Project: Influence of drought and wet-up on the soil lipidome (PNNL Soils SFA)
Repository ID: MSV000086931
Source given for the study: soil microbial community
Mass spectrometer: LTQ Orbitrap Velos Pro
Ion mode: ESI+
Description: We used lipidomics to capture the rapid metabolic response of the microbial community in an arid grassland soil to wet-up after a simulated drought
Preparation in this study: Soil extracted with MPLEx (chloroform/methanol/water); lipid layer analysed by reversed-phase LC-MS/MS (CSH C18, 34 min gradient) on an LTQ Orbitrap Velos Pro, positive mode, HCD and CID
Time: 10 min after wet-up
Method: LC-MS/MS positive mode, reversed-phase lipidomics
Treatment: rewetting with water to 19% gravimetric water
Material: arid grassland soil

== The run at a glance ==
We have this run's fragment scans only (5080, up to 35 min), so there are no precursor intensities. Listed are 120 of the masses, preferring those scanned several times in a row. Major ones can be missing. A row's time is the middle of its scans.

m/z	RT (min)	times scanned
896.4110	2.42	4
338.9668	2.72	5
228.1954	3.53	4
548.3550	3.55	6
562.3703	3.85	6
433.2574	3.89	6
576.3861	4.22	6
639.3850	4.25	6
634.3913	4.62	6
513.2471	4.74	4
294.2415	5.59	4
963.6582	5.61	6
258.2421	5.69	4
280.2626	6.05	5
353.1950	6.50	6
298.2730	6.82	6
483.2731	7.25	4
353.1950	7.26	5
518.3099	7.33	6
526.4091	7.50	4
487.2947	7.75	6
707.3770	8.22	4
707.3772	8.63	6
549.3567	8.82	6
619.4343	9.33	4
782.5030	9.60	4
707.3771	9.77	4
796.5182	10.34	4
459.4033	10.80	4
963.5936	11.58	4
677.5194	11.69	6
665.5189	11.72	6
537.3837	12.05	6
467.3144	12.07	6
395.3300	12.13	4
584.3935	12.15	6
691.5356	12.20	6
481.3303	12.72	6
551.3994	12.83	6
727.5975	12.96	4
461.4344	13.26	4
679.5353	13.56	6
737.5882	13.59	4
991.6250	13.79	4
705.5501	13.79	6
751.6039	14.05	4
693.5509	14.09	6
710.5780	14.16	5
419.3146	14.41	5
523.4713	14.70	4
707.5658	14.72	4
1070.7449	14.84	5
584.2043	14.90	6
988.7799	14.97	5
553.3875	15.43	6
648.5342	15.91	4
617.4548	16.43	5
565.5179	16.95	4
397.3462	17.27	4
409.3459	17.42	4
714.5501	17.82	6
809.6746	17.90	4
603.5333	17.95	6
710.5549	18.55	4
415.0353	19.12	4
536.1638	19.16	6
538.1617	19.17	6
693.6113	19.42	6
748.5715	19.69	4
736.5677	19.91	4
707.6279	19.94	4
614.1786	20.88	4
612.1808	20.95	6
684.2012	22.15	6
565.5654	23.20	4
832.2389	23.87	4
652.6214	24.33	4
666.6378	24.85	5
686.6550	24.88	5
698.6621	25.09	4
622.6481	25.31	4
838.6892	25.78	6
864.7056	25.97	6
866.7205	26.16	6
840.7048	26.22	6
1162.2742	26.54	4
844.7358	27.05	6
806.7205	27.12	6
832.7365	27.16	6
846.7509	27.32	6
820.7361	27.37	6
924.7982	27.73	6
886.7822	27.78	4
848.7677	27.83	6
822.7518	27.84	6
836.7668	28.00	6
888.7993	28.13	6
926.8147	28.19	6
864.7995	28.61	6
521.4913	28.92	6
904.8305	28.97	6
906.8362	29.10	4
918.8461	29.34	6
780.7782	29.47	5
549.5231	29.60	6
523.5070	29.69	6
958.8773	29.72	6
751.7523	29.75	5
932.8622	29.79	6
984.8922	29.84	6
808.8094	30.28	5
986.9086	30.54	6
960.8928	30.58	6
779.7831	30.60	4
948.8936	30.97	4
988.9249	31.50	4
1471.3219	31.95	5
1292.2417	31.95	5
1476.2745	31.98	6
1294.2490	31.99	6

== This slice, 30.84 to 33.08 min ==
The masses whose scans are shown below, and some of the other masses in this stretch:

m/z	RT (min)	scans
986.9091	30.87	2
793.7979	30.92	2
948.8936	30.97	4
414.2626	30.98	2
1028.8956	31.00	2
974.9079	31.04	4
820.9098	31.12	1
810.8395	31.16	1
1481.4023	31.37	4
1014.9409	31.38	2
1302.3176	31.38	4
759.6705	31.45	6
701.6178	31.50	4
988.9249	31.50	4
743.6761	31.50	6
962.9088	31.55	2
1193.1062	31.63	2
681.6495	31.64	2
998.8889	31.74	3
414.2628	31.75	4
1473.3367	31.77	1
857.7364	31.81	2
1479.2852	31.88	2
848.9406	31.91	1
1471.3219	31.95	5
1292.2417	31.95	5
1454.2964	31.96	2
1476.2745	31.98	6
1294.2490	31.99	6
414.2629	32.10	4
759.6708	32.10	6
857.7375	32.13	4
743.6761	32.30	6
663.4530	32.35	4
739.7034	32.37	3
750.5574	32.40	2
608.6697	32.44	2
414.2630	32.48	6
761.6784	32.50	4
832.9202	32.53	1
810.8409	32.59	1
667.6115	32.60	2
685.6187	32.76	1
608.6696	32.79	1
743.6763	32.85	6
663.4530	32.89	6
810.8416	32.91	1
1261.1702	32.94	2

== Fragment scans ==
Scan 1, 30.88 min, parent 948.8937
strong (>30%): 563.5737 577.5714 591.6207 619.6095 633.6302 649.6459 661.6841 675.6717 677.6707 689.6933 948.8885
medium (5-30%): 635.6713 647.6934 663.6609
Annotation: Best ion formula, uncertain: C60H118NO6+.

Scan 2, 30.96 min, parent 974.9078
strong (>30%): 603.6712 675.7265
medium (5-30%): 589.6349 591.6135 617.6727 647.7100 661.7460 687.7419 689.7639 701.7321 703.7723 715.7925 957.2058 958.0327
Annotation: Best ion formula, uncertain: C62H120NO6+.

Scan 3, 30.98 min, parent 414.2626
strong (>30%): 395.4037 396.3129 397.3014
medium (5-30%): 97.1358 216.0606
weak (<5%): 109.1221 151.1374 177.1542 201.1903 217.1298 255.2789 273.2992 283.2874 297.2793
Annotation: Ion formula C25H36NO4+; adduct and structure open. A better scan would help confirm this. Much of the strong signal is not assigned to this ion.

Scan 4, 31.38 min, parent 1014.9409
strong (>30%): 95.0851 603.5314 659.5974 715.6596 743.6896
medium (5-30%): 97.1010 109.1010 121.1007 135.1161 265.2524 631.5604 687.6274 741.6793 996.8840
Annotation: [M+NH4]+ of TG 62:3, C65H120O6 (rule-based lipid annotation).
Peak assignments:
- 743.6896 C49H91O4+
- 715.6596 C47H87O4+
- 687.6274 C45H83O4+
- 659.5974 C43H79O4+
- 603.5314 C39H71O4+
- 265.2524 C18H33O+
- 135.1161 C10H15+
- 121.1007 C9H13+
- 109.1010 C8H13+
- 97.1010 C7H13+
- 95.0851 C7H11+

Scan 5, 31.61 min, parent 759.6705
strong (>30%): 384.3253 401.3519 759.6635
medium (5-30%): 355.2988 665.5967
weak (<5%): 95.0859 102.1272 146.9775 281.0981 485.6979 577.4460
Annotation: Ranked ion formulas (unconfirmed): C46H87N4O4+ 0.18. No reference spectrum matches.

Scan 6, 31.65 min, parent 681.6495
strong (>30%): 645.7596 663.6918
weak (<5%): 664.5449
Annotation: Ion formula C42H85N2O4+; adduct and structure open. A better scan would help confirm this. Much of the strong signal is not assigned to this ion.

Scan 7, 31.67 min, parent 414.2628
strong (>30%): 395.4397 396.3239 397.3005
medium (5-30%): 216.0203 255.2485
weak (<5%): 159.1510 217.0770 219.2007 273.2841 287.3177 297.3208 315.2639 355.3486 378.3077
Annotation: Ion formula C25H36NO4+; adduct and structure open. A better scan would help confirm this. Much of the strong signal is not assigned to this ion.

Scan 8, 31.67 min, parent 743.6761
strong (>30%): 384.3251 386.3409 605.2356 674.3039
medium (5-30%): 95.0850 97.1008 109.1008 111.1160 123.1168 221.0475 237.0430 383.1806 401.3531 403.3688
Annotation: Small ions: 123.1168 C9H15+, 111.1160 C8H15+, 109.1008 C8H13+, 97.1008 C7H13+, 95.0850 C7H11+. No confident formula. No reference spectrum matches.

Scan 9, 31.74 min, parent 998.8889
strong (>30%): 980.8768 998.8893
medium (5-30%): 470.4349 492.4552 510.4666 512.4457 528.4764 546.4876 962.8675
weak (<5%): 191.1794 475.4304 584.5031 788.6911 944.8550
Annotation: Mass differences fit H2O to 980.8768, 2 H2O to 962.8675. No confident formula. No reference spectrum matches.

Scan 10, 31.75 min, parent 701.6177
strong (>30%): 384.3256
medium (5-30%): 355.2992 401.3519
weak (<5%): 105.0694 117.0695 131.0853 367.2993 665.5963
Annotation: Tentatively CCCCCCC(O)CCCCCCCCCCC(=O)NCc1cccc(CNC(=O)CCCCCCCCCCC(O)CCCCCC)c1 or a related isomer (C44H80N2O4, [M+H]+). Class: Fatty Acyls.
Peak assignments:
- 401.3519 C26H45N2O+
- 384.3256 C26H42NO+
- 355.2992 C25H39O+

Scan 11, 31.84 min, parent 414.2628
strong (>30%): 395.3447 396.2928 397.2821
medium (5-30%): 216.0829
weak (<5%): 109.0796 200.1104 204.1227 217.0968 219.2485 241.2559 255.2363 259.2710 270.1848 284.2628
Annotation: Ion formula C25H36NO4+; adduct and structure open. A better scan would help confirm this. Much of the strong signal is not assigned to this ion.

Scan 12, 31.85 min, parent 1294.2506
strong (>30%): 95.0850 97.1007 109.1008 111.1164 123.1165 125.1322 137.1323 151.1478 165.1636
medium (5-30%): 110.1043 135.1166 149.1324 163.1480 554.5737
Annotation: Small ions: 165.1636 C12H21+, 163.1480 C12H19+, 151.1478 C11H19+, 149.1324 C11H17+, 137.1323 C10H17+, 135.1166 C10H15+, 125.1322 C9H17+, 123.1165 C9H15+, 111.1164 C8H15+, 109.1008 C8H13+, 97.1007 C7H13+, 95.0850 C7H11+. No confident formula. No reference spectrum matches.

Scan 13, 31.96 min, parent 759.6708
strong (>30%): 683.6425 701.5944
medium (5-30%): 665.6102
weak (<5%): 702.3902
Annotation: Ranked ion formulas (unconfirmed): C44H92N2O5P+ 0.10. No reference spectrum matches.

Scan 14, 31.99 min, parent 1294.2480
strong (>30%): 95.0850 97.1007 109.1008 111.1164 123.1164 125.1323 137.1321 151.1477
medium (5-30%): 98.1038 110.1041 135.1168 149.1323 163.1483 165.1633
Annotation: Small ions: 165.1633 C12H21+, 163.1483 C12H19+, 151.1477 C11H19+, 149.1323 C11H17+, 137.1321 C10H17+, 135.1168 C10H15+, 125.1323 C9H17+, 123.1164 C9H15+, 111.1164 C8H15+, 109.1008 C8H13+, 97.1007 C7H13+, 95.0850 C7H11+. No confident formula. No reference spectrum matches.

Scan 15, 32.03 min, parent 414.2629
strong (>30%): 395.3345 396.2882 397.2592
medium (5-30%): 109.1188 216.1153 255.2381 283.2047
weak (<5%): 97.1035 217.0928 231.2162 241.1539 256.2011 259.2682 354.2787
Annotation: Ion formula C25H36NO4+; adduct and structure open. A better scan would help confirm this.

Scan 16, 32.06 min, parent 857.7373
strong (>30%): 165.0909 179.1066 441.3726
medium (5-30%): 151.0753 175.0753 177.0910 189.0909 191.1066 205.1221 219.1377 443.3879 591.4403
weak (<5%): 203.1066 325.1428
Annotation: Small ions: 165.0909 C10H13O2+, 151.0753 C9H11O2+. No confident formula. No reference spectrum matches.

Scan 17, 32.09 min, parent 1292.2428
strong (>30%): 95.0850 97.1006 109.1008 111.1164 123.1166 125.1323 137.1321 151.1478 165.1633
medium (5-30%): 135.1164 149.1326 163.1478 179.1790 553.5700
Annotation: Small ions: 165.1633 C12H21+, 163.1478 C12H19+, 151.1478 C11H19+, 149.1326 C11H17+, 137.1321 C10H17+, 135.1164 C10H15+, 125.1323 C9H17+, 123.1166 C9H15+, 111.1164 C8H15+, 109.1008 C8H13+, 97.1006 C7H13+, 95.0850 C7H11+. No confident formula. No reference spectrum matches.

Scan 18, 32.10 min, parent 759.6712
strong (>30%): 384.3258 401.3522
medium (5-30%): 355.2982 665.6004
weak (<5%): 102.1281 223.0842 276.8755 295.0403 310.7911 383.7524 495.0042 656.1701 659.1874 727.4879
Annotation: Ranked ion formulas (unconfirmed): C44H92N2O5P+ 0.24. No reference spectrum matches.

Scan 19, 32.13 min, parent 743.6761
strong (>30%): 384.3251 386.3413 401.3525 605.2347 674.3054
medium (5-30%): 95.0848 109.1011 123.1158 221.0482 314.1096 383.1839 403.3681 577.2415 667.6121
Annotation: Best ion formula, uncertain: C49H88N2NaO+. A better scan would help confirm this.
Peak assignments:
- 403.3681 C26H47N2O+
- 401.3525 C26H45N2O+
- 386.3413 C26H44NO+
- 384.3251 C26H42NO+
- 123.1158 C9H15+
- 109.1011 C8H13+
- 95.0848 C7H11+

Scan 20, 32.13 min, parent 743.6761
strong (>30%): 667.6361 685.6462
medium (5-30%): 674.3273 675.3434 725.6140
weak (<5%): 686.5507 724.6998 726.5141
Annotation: Best ion formula, uncertain: C49H88N2NaO+. A better scan would help confirm this.

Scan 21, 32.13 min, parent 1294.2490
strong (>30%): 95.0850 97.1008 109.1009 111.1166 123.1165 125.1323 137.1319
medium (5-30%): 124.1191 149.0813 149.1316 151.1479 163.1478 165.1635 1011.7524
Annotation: Small ions: 165.1635 C12H21+, 163.1478 C12H19+, 151.1479 C11H19+, 149.1316 C11H17+, 137.1319 C10H17+, 125.1323 C9H17+, 123.1165 C9H15+, 111.1166 C8H15+, 109.1009 C8H13+, 97.1008 C7H13+, 95.0850 C7H11+. No confident formula. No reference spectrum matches.

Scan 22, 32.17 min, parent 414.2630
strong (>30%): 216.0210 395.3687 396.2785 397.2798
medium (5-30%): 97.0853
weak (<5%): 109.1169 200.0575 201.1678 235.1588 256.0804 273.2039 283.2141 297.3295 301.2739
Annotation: Best ion formula, uncertain: C25H36NO4+. A better scan would help confirm this. Much of the strong signal is not assigned to this ion.

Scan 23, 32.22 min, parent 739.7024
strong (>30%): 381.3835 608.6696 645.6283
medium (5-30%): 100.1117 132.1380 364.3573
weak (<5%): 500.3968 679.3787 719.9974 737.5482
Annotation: Ranked ion formulas (unconfirmed): C49H91N2O2+ 0.51. Under C49H91N2O2+: assigned product ions: 645.6283 C42H81N2O2+, 608.6696 C41H86NO+, 381.3835 C24H49N2O+, 364.3573 C24H46NO+, 132.1380 C7H18NO+, 100.1117 C6H14N+. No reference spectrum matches.

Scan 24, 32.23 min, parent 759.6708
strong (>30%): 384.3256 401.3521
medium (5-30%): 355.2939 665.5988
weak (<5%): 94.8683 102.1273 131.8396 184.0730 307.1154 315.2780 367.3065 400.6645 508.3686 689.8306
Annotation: Ranked ion formulas (unconfirmed): C44H92N2O5P+ 0.16. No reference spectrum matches.

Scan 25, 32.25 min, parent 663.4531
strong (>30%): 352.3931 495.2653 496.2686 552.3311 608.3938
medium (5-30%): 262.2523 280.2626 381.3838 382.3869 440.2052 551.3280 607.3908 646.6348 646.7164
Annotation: Ion formula C42H64O4P+; adduct and structure open.

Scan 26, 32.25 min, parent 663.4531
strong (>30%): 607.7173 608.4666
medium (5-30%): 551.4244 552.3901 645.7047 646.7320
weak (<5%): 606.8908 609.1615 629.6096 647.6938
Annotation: Ion formula C42H64O4P+; adduct and structure open. A better scan would help confirm this. Much of the strong signal is not assigned to this ion.

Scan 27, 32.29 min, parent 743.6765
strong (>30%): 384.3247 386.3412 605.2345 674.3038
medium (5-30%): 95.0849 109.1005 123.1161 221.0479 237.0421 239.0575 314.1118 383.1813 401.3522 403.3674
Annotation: Best ion formula, uncertain: C49H88N2NaO+. A better scan would help confirm this.

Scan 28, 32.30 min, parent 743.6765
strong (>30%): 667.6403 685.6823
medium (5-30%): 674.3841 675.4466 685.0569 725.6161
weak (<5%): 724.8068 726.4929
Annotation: Best ion formula, uncertain: C49H88N2NaO+. A better scan would help confirm this. Much of the strong signal is not assigned to this ion.

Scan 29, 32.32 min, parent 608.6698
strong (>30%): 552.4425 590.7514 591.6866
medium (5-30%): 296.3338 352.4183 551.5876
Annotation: Reads as inorganic or metal-containing ion.

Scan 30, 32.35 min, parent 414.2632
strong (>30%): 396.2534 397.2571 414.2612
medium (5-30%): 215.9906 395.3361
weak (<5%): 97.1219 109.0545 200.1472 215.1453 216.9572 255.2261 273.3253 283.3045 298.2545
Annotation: Best ion formula, uncertain: C25H36NO4+.

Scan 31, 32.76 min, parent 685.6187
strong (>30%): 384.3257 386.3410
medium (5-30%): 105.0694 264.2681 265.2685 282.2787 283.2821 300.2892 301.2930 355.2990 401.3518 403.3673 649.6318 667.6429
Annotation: Best ion formula, uncertain: C44H81N2O3+.
Structure candidates for C44H80N2O3 [M+H]+, most likely first:
- CCCCCCCCCCCCCCCCCC(=O)NCc1cccc(CNC(=O)CCCCCCCCCCC(O)CCCCCC)c1: 0.15
- CCCCCCCCCCCCCCCCCC(=O)NCc1ccc(CNC(=O)CCCCCCCCCCC(O)CCCCCC)cc1 (in silico): 0.04
- not listed: 0.81
Peak assignments:
- 403.3673 C26H47N2O+
- 401.3518 C26H45N2O+
- 386.3410 C26H44NO+
- 384.3257 C26H42NO+
- 355.2990 C25H39O+
- 300.2892 C18H38NO2+
- 282.2787 C18H36NO+
- 264.2681 C18H34N+
- 105.0694 C8H9+

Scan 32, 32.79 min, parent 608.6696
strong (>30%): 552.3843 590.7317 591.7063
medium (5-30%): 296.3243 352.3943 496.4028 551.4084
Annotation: Reads as inorganic or metal-containing ion. A better scan would help confirm this.

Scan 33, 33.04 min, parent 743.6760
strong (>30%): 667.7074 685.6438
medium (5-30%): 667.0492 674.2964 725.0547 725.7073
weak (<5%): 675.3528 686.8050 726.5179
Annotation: Best ion formula, uncertain: C49H88N2NaO+. A better scan would help confirm this.

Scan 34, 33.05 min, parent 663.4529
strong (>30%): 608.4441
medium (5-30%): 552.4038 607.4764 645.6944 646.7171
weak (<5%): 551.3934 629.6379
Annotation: Ion formula C42H64O4P+; adduct and structure open. A better scan would help confirm this. Much of the strong signal is not assigned to this ion.

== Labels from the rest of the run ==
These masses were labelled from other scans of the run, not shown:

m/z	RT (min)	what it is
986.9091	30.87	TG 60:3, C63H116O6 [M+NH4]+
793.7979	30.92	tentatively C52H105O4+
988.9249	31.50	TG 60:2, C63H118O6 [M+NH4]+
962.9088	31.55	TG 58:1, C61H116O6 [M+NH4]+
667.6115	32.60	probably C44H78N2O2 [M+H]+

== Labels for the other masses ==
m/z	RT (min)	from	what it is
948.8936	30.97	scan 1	tentatively C60H118NO6+
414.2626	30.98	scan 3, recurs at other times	probably C25H36NO4+ (the spectrum may be mixed) (perhaps background, or a peak's tail)
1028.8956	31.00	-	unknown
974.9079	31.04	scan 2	tentatively C62H120NO6+
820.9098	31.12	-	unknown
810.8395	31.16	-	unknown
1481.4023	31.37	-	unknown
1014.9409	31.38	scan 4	TG 62:3, C65H120O6 [M+NH4]+
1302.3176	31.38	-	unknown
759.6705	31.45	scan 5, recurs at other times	unknown (perhaps background, or a peak's tail)
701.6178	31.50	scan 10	tentatively CCCCCCC(O)CCCCCCCCCCC(=O)NCc1cccc(CNC(=O)CCCCCCCCCCC(O)CCCCCC)c1 or an isomer, C44H80N2O4 [M+H]+, usually a lab contaminant
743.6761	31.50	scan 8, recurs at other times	unknown (perhaps background, or a peak's tail)
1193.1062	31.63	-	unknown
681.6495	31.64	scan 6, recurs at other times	probably C42H85N2O4+ (the spectrum may be mixed) (perhaps background, or a peak's tail)
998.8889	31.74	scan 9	unknown
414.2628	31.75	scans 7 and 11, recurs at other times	probably C25H36NO4+ (the spectrum may be mixed) (perhaps background, or a peak's tail)
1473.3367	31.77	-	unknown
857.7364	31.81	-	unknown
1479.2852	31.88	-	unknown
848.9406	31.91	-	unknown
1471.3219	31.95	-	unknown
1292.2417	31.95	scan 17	unknown
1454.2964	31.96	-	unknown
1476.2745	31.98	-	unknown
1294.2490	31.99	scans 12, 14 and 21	unknown
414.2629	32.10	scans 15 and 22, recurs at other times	probably C25H36NO4+ (perhaps background, or a peak's tail)
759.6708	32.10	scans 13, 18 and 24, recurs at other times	unknown (perhaps background, or a peak's tail)
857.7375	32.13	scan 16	unknown
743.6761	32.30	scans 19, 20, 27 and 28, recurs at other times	tentatively C49H88N2NaO+ (perhaps background, or a peak's tail)
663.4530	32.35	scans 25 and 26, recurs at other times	probably C42H64O4P+ (perhaps background, or a peak's tail)
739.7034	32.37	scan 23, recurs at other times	unknown (perhaps background, or a peak's tail)
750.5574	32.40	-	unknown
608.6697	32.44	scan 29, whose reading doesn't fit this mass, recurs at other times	unknown (perhaps background, or a peak's tail)
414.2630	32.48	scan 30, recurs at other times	tentatively C25H36NO4+ (perhaps background, or a peak's tail)
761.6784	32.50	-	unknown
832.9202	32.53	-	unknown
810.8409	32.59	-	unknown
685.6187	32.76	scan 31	tentatively C44H81N2O3+
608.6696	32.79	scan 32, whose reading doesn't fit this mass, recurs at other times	unknown (perhaps background, or a peak's tail)
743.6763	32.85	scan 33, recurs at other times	tentatively C49H88N2NaO+ (perhaps background, or a peak's tail)
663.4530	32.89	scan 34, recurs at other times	probably C42H64O4P+ (the spectrum may be mixed) (perhaps background, or a peak's tail)
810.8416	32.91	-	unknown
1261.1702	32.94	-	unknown